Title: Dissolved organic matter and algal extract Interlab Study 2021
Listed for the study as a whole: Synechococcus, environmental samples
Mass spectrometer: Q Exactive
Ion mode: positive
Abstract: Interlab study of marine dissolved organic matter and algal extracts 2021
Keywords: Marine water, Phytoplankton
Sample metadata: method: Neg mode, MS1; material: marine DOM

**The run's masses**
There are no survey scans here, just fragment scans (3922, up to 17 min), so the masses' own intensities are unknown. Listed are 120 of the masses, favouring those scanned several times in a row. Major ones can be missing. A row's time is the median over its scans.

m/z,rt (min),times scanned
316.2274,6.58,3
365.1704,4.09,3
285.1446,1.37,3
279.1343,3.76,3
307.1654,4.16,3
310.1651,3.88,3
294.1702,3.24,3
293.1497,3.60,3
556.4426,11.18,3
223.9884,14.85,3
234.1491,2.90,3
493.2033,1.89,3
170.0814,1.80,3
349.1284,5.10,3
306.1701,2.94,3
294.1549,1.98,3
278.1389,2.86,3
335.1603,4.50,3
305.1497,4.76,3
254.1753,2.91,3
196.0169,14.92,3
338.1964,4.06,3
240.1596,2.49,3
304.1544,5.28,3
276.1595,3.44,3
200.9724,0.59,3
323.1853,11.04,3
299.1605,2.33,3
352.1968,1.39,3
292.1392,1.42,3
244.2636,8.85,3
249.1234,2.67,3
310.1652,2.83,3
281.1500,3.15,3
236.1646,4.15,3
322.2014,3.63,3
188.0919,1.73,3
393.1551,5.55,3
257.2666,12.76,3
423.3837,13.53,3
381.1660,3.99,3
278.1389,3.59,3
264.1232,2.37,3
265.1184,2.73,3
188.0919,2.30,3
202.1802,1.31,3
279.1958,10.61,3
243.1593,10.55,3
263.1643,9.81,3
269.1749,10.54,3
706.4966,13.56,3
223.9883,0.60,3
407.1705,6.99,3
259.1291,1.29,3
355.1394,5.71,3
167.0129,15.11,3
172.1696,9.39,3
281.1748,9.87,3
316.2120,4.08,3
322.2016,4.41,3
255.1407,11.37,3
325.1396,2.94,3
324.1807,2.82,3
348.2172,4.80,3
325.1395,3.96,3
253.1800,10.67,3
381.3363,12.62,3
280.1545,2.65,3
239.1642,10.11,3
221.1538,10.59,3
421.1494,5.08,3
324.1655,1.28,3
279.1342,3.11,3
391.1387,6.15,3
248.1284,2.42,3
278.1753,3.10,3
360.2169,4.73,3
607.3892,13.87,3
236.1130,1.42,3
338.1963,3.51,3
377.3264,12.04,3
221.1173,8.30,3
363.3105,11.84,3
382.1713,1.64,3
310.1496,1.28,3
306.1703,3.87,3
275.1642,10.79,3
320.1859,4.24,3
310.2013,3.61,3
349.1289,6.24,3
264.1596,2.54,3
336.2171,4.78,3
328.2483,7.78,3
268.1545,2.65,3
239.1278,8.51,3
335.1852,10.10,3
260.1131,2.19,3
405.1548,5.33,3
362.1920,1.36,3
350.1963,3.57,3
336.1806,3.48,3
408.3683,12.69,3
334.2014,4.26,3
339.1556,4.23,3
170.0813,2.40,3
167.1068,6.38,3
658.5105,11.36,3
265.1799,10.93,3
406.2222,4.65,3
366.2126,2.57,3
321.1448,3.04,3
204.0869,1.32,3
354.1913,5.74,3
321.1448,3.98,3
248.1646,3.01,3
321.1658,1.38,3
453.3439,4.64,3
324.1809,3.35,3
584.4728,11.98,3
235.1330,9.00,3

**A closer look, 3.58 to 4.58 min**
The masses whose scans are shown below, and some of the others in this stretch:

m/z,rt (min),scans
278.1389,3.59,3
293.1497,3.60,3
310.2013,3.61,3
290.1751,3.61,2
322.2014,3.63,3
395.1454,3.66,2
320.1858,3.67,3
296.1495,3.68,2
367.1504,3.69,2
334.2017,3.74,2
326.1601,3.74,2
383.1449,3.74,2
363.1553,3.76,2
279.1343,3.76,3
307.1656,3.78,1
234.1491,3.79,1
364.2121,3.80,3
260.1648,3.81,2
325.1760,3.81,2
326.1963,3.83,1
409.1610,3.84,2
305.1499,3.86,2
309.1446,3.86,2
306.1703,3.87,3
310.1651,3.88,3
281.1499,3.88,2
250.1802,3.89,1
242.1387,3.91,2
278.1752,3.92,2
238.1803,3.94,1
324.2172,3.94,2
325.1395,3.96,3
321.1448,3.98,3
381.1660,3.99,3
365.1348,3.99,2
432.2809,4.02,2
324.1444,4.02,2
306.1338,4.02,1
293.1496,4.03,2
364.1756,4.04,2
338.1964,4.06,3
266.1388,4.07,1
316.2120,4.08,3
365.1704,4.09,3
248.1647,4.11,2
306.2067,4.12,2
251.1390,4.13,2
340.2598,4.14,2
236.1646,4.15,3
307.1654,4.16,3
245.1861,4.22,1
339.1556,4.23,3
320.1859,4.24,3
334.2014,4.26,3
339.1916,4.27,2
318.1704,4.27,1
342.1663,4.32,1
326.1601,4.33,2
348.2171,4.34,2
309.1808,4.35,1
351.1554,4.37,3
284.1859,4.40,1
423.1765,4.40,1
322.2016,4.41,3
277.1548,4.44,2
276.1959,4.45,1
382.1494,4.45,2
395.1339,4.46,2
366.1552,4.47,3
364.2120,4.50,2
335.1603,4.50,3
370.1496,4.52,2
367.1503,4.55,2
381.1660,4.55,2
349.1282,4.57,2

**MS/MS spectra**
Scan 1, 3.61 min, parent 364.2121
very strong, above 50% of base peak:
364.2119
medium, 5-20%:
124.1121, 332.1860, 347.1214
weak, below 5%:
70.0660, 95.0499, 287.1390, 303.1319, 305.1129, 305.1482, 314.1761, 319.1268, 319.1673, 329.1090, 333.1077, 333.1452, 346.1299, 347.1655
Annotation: Ion formula probably C20H30NO5+. This scan alone may not settle the call.

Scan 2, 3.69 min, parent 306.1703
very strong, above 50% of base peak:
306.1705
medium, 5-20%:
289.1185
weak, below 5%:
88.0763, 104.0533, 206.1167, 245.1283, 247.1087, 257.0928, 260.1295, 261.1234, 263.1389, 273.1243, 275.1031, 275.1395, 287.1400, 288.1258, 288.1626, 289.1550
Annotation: Ion formula probably C17H24NO4+. This scan alone may not settle the call.

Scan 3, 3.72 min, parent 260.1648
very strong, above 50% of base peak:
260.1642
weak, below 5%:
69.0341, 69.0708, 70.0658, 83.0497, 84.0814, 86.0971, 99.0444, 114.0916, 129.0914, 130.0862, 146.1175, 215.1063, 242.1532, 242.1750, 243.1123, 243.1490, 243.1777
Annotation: Ion formula C16H22NO2+; adduct and structure open. This scan alone may not settle the call.
Assigned peaks:
  m/z 69.0341 C4H5O+
  m/z 69.0708 C5H9+
  m/z 70.0658 C4H8N+
  m/z 83.0497 C5H7O+
  m/z 84.0814 C5H10N+
  m/z 86.0971 C5H12N+
  m/z 99.0444 C5H7O2+
  m/z 114.0916 C6H12NO+
  m/z 129.0914 C7H13O2+
  m/z 130.0862 C6H12NO2+
  m/z 146.1175 C7H16NO2+
  m/z 260.1642 precursor

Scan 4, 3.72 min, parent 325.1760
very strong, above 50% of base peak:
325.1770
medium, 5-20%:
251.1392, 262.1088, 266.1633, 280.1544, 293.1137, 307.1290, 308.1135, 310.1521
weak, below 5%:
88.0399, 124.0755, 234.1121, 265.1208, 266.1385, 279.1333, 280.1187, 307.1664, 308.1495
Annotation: Ion formula probably C16H25N2O5+.
Assigned peaks:
  m/z 88.0399 C3H6NO2+
  m/z 124.0755 C7H10NO+
  m/z 251.1392 C13H19N2O3+
  m/z 262.1088 C14H16NO4+
  m/z 266.1633 C14H22N2O3+•
  m/z 280.1187 C14H18NO5+
  m/z 280.1544 C15H22NO4+
  m/z 307.1664 C16H23N2O4+
  m/z 308.1495 C16H22NO5+
  m/z 325.1770 precursor

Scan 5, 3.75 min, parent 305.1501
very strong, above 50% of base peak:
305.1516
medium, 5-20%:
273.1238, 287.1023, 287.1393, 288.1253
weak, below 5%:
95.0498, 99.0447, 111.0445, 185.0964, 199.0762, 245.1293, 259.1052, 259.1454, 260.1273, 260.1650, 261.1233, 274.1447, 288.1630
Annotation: Ion formula probably C16H21N2O4+.
Possible structures (probability):
  8% Tomaymycin, CC=C1CC2C(OC)Nc3cc(O)c(OC)cc3C(=O)N2C1 as [M+H]+
  4% Lycorine, OC1C=C2CCN3Cc4cc5c(cc4C(C1O)C23)OCO5 as [M+NH4]+
  88% none of these
Assigned peaks:
  m/z 95.0498 C6H7O+
  m/z 99.0447 C5H7O2+
  m/z 111.0445 C6H7O2+
  m/z 185.0964 C13H13O+
  m/z 199.0762 C13H11O2+
  m/z 245.1293 C14H17N2O2+
  m/z 259.1454 C15H19N2O2+
  m/z 261.1233 C14H17N2O3+
  m/z 273.1238 C15H17N2O3+
  m/z 287.1393 C16H19N2O3+
  m/z 305.1516 precursor

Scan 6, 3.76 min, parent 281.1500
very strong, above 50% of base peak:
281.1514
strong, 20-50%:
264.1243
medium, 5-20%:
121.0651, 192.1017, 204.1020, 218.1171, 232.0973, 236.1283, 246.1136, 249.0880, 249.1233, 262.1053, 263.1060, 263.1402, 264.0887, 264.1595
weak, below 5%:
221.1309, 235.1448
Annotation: Ion formula probably C14H21N2O4+.
Assigned peaks:
  m/z 121.0651 C8H9O+
  m/z 192.1017 C11H14NO2+
  m/z 204.1020 C12H14NO2+
  m/z 232.0973 C13H14NO3+
  m/z 235.1448 C13H19N2O2+
  m/z 236.1283 C13H18NO3+
  m/z 246.1136 C14H16NO3+
  m/z 249.1233 C13H17N2O3+
  m/z 263.1402 C14H19N2O3+
  m/z 264.1243 C14H18NO4+
  m/z 281.1514 precursor

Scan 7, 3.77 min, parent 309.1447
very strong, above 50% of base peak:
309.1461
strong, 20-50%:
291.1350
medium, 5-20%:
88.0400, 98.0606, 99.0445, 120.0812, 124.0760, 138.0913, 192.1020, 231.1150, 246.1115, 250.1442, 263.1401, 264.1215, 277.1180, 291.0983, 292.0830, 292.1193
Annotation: Likely formula C15H20N2O5 ([M+H]+, ion C15H21N2O5+).
Assigned peaks:
  m/z 88.0400 C3H6NO2+
  m/z 98.0606 C5H8NO+
  m/z 99.0445 C5H7O2+
  m/z 120.0812 C8H10N+
  m/z 124.0760 C7H10NO+
  m/z 138.0913 C8H12NO+
  m/z 192.1020 C11H14NO2+
  m/z 250.1442 C14H20NO3+
  m/z 263.1401 C14H19N2O3+
  m/z 291.1350 C15H19N2O4+
  m/z 292.1193 C15H18NO5+
  m/z 309.1461 precursor

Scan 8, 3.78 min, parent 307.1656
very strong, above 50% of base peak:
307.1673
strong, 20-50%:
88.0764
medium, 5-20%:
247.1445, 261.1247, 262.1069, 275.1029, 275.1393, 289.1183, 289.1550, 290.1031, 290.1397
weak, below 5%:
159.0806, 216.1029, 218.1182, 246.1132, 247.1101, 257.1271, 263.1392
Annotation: Ion formula probably C16H23N2O4+.
Assigned peaks:
  m/z 88.0764 C4H10NO+
  m/z 159.0806 C11H11O+
  m/z 216.1029 C13H14NO2+
  m/z 218.1182 C13H16NO2+
  m/z 246.1132 C14H16NO3+
  m/z 247.1445 C14H19N2O2+
  m/z 261.1247 C14H17N2O3+
  m/z 263.1392 C14H19N2O3+
  m/z 275.1393 C15H19N2O3+
  m/z 289.1550 C16H21N2O3+
  m/z 290.1397 C16H20NO4+
  m/z 307.1673 precursor

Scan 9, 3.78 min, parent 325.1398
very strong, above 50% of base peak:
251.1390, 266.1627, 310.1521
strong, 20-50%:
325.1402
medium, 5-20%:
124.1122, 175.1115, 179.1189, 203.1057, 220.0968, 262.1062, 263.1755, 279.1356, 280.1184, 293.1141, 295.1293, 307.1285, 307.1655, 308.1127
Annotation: Ion formula probably C15H21N2O6+.

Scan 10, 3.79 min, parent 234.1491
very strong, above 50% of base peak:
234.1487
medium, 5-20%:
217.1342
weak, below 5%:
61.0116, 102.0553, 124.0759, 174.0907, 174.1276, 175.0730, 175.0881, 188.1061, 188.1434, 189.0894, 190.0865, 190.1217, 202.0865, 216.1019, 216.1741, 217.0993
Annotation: Ion formula C14H20NO2+; adduct and structure open. This scan alone may not settle the call.

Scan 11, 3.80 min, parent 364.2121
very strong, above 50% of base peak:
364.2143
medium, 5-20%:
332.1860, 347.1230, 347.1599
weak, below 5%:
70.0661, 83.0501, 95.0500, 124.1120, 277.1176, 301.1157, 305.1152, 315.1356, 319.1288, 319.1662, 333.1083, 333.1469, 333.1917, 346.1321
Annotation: Likely formula C20H29NO5 ([M+H]+, ion C20H30NO5+).

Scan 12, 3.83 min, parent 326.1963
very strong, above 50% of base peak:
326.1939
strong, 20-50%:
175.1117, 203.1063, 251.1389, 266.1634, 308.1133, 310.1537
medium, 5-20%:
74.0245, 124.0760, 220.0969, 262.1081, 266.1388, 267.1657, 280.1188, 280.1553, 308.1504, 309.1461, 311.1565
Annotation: Precursor loses C2H6O to 280.1553. By mass alone: 124.0760 C7H10NO+. No formula scored well. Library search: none.

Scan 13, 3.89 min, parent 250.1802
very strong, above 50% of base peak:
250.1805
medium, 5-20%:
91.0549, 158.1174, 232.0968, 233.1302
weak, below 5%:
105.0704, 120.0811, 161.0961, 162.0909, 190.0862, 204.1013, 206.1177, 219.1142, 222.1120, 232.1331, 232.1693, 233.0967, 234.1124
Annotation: Ion formula C15H24NO2+; adduct and structure open.
Assigned peaks:
  m/z 91.0549 C7H7+
  m/z 105.0704 C8H9+
  m/z 120.0811 C8H10N+
  m/z 158.1174 C8H16NO2+
  m/z 161.0961 C11H13O+
  m/z 206.1177 C12H16NO2+
  m/z 250.1805 precursor

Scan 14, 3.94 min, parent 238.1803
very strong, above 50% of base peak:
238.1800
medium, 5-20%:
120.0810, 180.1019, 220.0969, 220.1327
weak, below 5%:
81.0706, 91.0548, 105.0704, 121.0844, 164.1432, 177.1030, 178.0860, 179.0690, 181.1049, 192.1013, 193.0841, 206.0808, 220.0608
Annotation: Ion formula C14H24NO2+; adduct and structure open.
Assigned peaks:
  m/z 81.0706 C6H9+
  m/z 91.0548 C7H7+
  m/z 105.0704 C8H9+
  m/z 120.0810 C8H10N+
  m/z 164.1432 C11H18N+
  m/z 180.1019 C10H14NO2+
  m/z 238.1800 precursor

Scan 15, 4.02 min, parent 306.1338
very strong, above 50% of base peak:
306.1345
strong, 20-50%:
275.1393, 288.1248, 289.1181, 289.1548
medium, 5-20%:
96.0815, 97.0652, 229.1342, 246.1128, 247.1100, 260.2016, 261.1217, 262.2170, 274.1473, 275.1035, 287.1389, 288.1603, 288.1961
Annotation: Precursor loses H2O to 288.1248, C2H4O2 to 246.1128. By mass alone: 97.0652 C6H9O+, 96.0815 C6H10N+. No formula scored well. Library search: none.

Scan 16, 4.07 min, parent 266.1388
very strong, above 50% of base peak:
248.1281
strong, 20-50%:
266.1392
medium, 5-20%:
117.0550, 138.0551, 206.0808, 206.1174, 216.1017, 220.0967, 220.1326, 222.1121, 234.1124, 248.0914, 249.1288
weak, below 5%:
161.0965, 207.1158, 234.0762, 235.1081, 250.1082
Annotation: Ion formula C14H20NO4+; adduct and structure open.
Assigned peaks:
  m/z 117.0550 C5H9O3+
  m/z 138.0551 C7H8NO2+
  m/z 161.0965 C11H13O+
  m/z 206.1174 C12H16NO2+
  m/z 216.1017 C13H14NO2+
  m/z 220.0967 C12H14NO3+
  m/z 234.1124 C13H16NO3+
  m/z 248.1281 C14H18NO3+
  m/z 250.1082 C13H16NO4+
  m/z 266.1392 precursor

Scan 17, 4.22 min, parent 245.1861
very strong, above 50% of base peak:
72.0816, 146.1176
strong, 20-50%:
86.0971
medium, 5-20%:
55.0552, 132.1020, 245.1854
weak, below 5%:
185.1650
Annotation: Likely formula C12H24N2O3 ([M+H]+, ion C12H25N2O3+). Class: Carboxylic acids and derivatives.
Assigned peaks:
  m/z 55.0552 C4H7+
  m/z 72.0816 C4H10N+
  m/z 86.0971 C5H12N+
  m/z 132.1020 C6H14NO2+
  m/z 146.1176 C7H16NO2+
  m/z 185.1650 C10H21N2O+
  m/z 245.1854 precursor

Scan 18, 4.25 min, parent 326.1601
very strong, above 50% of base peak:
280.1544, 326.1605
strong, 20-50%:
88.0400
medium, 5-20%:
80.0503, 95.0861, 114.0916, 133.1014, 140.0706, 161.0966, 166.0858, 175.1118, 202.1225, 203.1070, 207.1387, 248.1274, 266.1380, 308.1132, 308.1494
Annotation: Likely formula C16H23NO6 ([M+H]+, ion C16H24NO6+).
Possible structures for C16H23NO6 [M+H]+ (probability):
  9% COC(=O)CC1C(C(C)=CC=CC(C)C(=O)O)CNC1C(=O)O (in silico)
  6% CC(=CC=CC(C)(C)C(=O)O)C1CNC(C(=O)O)C1CC(=O)O
  3% COC(=O)C(C)C=CC=C(C)C1CNC(C(=O)O)C1CC(=O)O (in silico)
  82% none of these
Assigned peaks:
  m/z 80.0503 C5H6N+
  m/z 88.0400 C3H6NO2+
  m/z 95.0861 C7H11+
  m/z 114.0916 C6H12NO+
  m/z 140.0706 C7H10NO2+
  m/z 161.0966 C11H13O+
  m/z 175.1118 C12H15O+
  m/z 202.1225 C13H16NO+
  m/z 203.1070 C13H15O2+
  m/z 207.1387 C13H19O2+
  m/z 280.1544 C15H22NO4+
  m/z 308.1494 C16H22NO5+
  m/z 326.1605 precursor

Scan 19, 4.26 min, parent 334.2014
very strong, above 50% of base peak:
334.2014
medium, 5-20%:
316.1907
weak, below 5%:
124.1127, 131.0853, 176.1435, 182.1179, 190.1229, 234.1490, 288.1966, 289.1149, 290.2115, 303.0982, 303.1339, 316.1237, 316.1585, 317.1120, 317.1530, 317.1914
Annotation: Likely formula C19H27NO4 ([M+H]+, ion C19H28NO4+).
Possible structures for C19H27NO4 [M+H]+ (probability):
  50% Drotebanol, COc1ccc2c(c1OC)C13CCN(C)C(C2)C1(O)CCC(O)C3
  50% none of these
Assigned peaks:
  m/z 124.1127 C8H14N+
  m/z 131.0853 C10H11+
  m/z 176.1435 C12H18N+
  m/z 182.1179 C10H16NO2+
  m/z 190.1229 C12H16NO+
  m/z 234.1490 C14H20NO2+
  m/z 288.1966 C18H26NO2+
  m/z 290.2115 C18H28NO2+
  m/z 316.1907 C19H26NO3+
  m/z 334.2014 precursor

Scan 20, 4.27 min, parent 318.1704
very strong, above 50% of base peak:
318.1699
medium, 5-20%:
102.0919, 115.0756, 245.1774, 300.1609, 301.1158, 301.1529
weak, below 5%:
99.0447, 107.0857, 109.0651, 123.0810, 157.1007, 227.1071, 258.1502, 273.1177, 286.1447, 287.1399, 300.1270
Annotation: Ion formula C18H24NO4+; adduct and structure open.
Assigned peaks:
  m/z 99.0447 C5H7O2+
  m/z 102.0919 C5H12NO+
  m/z 107.0857 C8H11+
  m/z 109.0651 C7H9O+
  m/z 115.0756 C6H11O2+
  m/z 157.1007 C12H13+
  m/z 227.1071 C15H15O2+
  m/z 245.1774 C16H23NO+•
  m/z 258.1502 C16H20NO2+
  m/z 286.1447 C17H20NO3+
  m/z 300.1609 C18H22NO3+
  m/z 318.1699 precursor

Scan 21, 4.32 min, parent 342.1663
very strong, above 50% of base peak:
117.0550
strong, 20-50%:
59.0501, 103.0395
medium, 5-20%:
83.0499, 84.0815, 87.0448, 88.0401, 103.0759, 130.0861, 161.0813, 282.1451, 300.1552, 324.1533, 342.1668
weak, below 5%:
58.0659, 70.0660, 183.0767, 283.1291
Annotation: Ion formula probably C15H24N3O6+.
Assigned peaks:
  m/z 58.0659 C3H8N+
  m/z 59.0501 C3H7O+
  m/z 70.0660 C4H8N+
  m/z 83.0499 C5H7O+
  m/z 84.0815 C5H10N+
  m/z 87.0448 C4H7O2+
  m/z 88.0401 C3H6NO2+
  m/z 103.0395 C4H7O3+
  m/z 103.0759 C5H11O2+
  m/z 117.0550 C5H9O3+
  m/z 130.0861 C6H12NO2+
  m/z 161.0813 C7H13O4+
  m/z 183.0767 C8H11N2O3+
  m/z 282.1451 C13H20N3O4+
  m/z 283.1291 C13H19N2O5+
  m/z 342.1668 precursor

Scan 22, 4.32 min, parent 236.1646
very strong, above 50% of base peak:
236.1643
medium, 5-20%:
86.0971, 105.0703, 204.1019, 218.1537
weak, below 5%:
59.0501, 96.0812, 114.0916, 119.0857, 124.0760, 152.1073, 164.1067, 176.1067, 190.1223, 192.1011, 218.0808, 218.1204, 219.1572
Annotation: Ion formula C14H22NO2+; adduct and structure open.
Assigned peaks:
  m/z 59.0501 C3H7O+
  m/z 86.0971 C5H12N+
  m/z 96.0812 C6H10N+
  m/z 105.0703 C8H9+
  m/z 114.0916 C6H12NO+
  m/z 119.0857 C9H11+
  m/z 124.0760 C7H10NO+
  m/z 152.1073 C9H14NO+
  m/z 164.1067 C10H14NO+
  m/z 176.1067 C11H14NO+
  m/z 190.1223 C12H16NO+
  m/z 218.1537 C14H20NO+
  m/z 236.1643 precursor

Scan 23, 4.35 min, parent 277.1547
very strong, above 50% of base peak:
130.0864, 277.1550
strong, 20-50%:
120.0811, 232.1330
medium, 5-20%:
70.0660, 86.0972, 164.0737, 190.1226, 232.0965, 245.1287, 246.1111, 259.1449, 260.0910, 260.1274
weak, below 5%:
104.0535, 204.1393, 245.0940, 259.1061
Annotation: Likely formula C15H20N2O3 ([M+H]+, ion C15H21N2O3+).
Assigned peaks:
  m/z 70.0660 C4H8N+
  m/z 86.0972 C5H12N+
  m/z 120.0811 C8H10N+
  m/z 130.0864 C6H12NO2+
  m/z 190.1226 C12H16NO+
  m/z 204.1393 C13H18NO+
  m/z 232.1330 C14H18NO2+
  m/z 245.1287 C14H17N2O2+
  m/z 259.1449 C15H19N2O2+
  m/z 277.1550 precursor

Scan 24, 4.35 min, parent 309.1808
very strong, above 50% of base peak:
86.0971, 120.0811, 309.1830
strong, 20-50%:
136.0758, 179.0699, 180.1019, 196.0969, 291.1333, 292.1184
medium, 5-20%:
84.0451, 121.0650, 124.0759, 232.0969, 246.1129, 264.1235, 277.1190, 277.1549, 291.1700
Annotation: Likely formula C16H24N2O4 ([M+H]+, ion C16H25N2O4+).
Assigned peaks:
  m/z 84.0451 C4H6NO+
  m/z 86.0971 C5H12N+
  m/z 120.0811 C8H10N+
  m/z 121.0650 C8H9O+
  m/z 124.0759 C7H10NO+
  m/z 136.0758 C8H10NO+
  m/z 179.0699 C10H11O3+
  m/z 180.1019 C10H14NO2+
  m/z 196.0969 C10H14NO3+
  m/z 232.0969 C13H14NO3+
  m/z 246.1129 C14H16NO3+
  m/z 264.1235 C14H18NO4+
  m/z 277.1549 C15H21N2O3+
  m/z 309.1830 precursor

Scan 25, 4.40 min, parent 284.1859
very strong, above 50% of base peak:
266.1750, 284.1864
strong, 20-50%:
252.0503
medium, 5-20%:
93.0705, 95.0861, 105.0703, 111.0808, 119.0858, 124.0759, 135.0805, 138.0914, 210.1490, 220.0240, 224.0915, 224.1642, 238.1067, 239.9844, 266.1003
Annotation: Ion formula C15H26NO4+; adduct and structure open.
Assigned peaks:
  m/z 93.0705 C7H9+
  m/z 95.0861 C7H11+
  m/z 105.0703 C8H9+
  m/z 111.0808 C7H11O+
  m/z 119.0858 C9H11+
  m/z 124.0759 C7H10NO+
  m/z 135.0805 C9H11O+
  m/z 138.0914 C8H12NO+
  m/z 210.1490 C12H20NO2+
  m/z 266.1750 C15H24NO3+
  m/z 284.1864 precursor

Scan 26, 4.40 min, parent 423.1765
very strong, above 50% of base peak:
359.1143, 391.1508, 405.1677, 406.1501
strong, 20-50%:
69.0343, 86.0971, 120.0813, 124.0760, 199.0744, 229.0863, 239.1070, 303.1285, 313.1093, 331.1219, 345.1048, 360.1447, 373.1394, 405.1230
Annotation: Ion formula probably C20H27N2O8+.
Assigned peaks:
  m/z 69.0343 C4H5O+
  m/z 86.0971 C5H12N+
  m/z 120.0813 C8H10N+
  m/z 124.0760 C7H10NO+
  m/z 229.0863 C14H13O3+
  m/z 239.1070 C16H15O2+
  m/z 359.1143 C19H19O7+
  m/z 360.1447 C19H22NO6+
  m/z 373.1394 C19H21N2O6+
  m/z 391.1508 C19H23N2O7+
  m/z 405.1677 C20H25N2O7+
  m/z 406.1501 C20H24NO8+

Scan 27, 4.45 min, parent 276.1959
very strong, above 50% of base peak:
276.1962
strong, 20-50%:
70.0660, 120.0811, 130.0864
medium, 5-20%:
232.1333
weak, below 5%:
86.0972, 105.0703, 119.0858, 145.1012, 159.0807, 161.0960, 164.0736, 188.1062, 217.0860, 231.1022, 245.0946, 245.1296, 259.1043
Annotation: Ion formula C17H26NO2+; adduct and structure open.
Assigned peaks:
  m/z 70.0660 C4H8N+
  m/z 86.0972 C5H12N+
  m/z 105.0703 C8H9+
  m/z 119.0858 C9H11+
  m/z 120.0811 C8H10N+
  m/z 130.0864 C6H12NO2+
  m/z 145.1012 C11H13+
  m/z 159.0807 C11H11O+
  m/z 161.0960 C11H13O+
  m/z 232.1333 C14H18NO2+
  m/z 276.1962 precursor

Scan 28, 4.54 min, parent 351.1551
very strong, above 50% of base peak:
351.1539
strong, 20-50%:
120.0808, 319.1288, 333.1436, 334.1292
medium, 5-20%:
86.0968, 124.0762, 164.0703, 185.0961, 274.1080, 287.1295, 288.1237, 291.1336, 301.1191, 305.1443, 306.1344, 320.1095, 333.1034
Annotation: Precursor loses NH3 to 334.1292, CH4O to 319.1288, CH3NO to 306.1344, C2H4O2 to 291.1336. By mass alone: 124.0762 C7H10NO+, 120.0808 C8H10N+, 86.0968 C5H12N+. No formula scored well. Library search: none.

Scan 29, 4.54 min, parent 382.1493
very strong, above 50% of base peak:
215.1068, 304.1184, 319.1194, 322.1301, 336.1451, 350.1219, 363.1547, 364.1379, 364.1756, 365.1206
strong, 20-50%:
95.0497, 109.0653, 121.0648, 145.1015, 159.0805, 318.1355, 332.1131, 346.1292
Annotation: Ion formula C18H24NO8+; adduct and structure open. This scan alone may not settle the call.
Assigned peaks:
  m/z 95.0497 C6H7O+
  m/z 109.0653 C7H9O+
  m/z 121.0648 C8H9O+
  m/z 145.1015 C11H13+
  m/z 159.0805 C11H11O+
  m/z 215.1068 C14H15O2+
  m/z 304.1184 C16H18NO5+
  m/z 318.1355 C17H20NO5+
  m/z 319.1194 C17H19O6+
  m/z 322.1301 C16H20NO6+
  m/z 332.1131 C17H18NO6+
  m/z 336.1451 C17H22NO6+
  m/z 346.1292 C18H20NO6+

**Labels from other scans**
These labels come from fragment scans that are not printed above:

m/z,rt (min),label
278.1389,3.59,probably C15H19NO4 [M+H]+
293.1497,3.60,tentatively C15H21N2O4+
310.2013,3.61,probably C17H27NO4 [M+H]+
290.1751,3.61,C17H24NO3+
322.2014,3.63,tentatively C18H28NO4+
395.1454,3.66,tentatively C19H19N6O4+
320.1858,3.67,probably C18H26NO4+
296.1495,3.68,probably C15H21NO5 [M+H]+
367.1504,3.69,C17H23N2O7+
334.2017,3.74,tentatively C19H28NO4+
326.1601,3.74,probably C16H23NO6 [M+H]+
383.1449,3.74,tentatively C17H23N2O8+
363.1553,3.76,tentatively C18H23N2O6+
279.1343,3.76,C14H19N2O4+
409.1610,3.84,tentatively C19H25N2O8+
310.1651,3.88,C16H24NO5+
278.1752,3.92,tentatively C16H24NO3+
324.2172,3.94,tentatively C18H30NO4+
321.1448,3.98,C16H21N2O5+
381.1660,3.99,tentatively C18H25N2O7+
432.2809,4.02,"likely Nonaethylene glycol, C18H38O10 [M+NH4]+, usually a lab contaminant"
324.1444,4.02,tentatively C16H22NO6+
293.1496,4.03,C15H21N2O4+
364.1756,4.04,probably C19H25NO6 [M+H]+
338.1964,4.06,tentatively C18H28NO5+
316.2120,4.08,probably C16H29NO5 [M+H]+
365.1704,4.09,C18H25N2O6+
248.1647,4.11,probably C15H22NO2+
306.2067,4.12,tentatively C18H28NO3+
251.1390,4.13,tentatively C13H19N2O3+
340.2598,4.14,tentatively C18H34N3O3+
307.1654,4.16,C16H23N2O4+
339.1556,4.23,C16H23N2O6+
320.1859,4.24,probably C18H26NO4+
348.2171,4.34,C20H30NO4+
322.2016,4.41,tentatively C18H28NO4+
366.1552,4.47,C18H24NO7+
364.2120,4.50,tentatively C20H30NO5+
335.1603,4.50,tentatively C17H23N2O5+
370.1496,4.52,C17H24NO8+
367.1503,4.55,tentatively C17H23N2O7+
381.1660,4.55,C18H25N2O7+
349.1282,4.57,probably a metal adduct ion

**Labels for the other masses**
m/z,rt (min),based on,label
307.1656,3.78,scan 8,tentatively C16H23N2O4+
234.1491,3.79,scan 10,probably C14H20NO2+
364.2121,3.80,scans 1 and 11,probably C20H29NO5 [M+H]+
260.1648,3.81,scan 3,probably C16H22NO2+
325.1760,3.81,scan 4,tentatively C16H25N2O5+
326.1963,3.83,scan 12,not assigned
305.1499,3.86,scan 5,tentatively C16H21N2O4+
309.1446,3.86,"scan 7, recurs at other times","probably C15H20N2O5 [M+H]+ (perhaps background, or a peak's tail)"
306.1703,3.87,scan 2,tentatively C17H24NO4+
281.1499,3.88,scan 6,tentatively C14H21N2O4+
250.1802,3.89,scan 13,C15H24NO2+
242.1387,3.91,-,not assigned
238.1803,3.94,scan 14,C14H24NO2+
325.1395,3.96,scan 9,tentatively C15H21N2O6+
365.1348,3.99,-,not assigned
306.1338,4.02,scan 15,not assigned
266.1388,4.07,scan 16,C14H20NO4+
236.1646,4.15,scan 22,C14H22NO2+
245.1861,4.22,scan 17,probably C12H24N2O3 [M+H]+
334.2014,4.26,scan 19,probably C19H27NO4 [M+H]+
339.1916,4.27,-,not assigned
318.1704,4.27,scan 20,C18H24NO4+
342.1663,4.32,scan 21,tentatively C15H24N3O6+
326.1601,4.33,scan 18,probably C16H23NO6 [M+H]+
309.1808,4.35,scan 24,probably C16H24N2O4 [M+H]+
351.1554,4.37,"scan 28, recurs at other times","not assigned (perhaps background, or a peak's tail)"
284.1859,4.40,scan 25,C15H26NO4+
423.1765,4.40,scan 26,tentatively C20H27N2O8+
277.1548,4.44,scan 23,probably C15H20N2O3 [M+H]+
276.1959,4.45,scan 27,C17H26NO2+
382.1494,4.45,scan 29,probably C18H24NO8+
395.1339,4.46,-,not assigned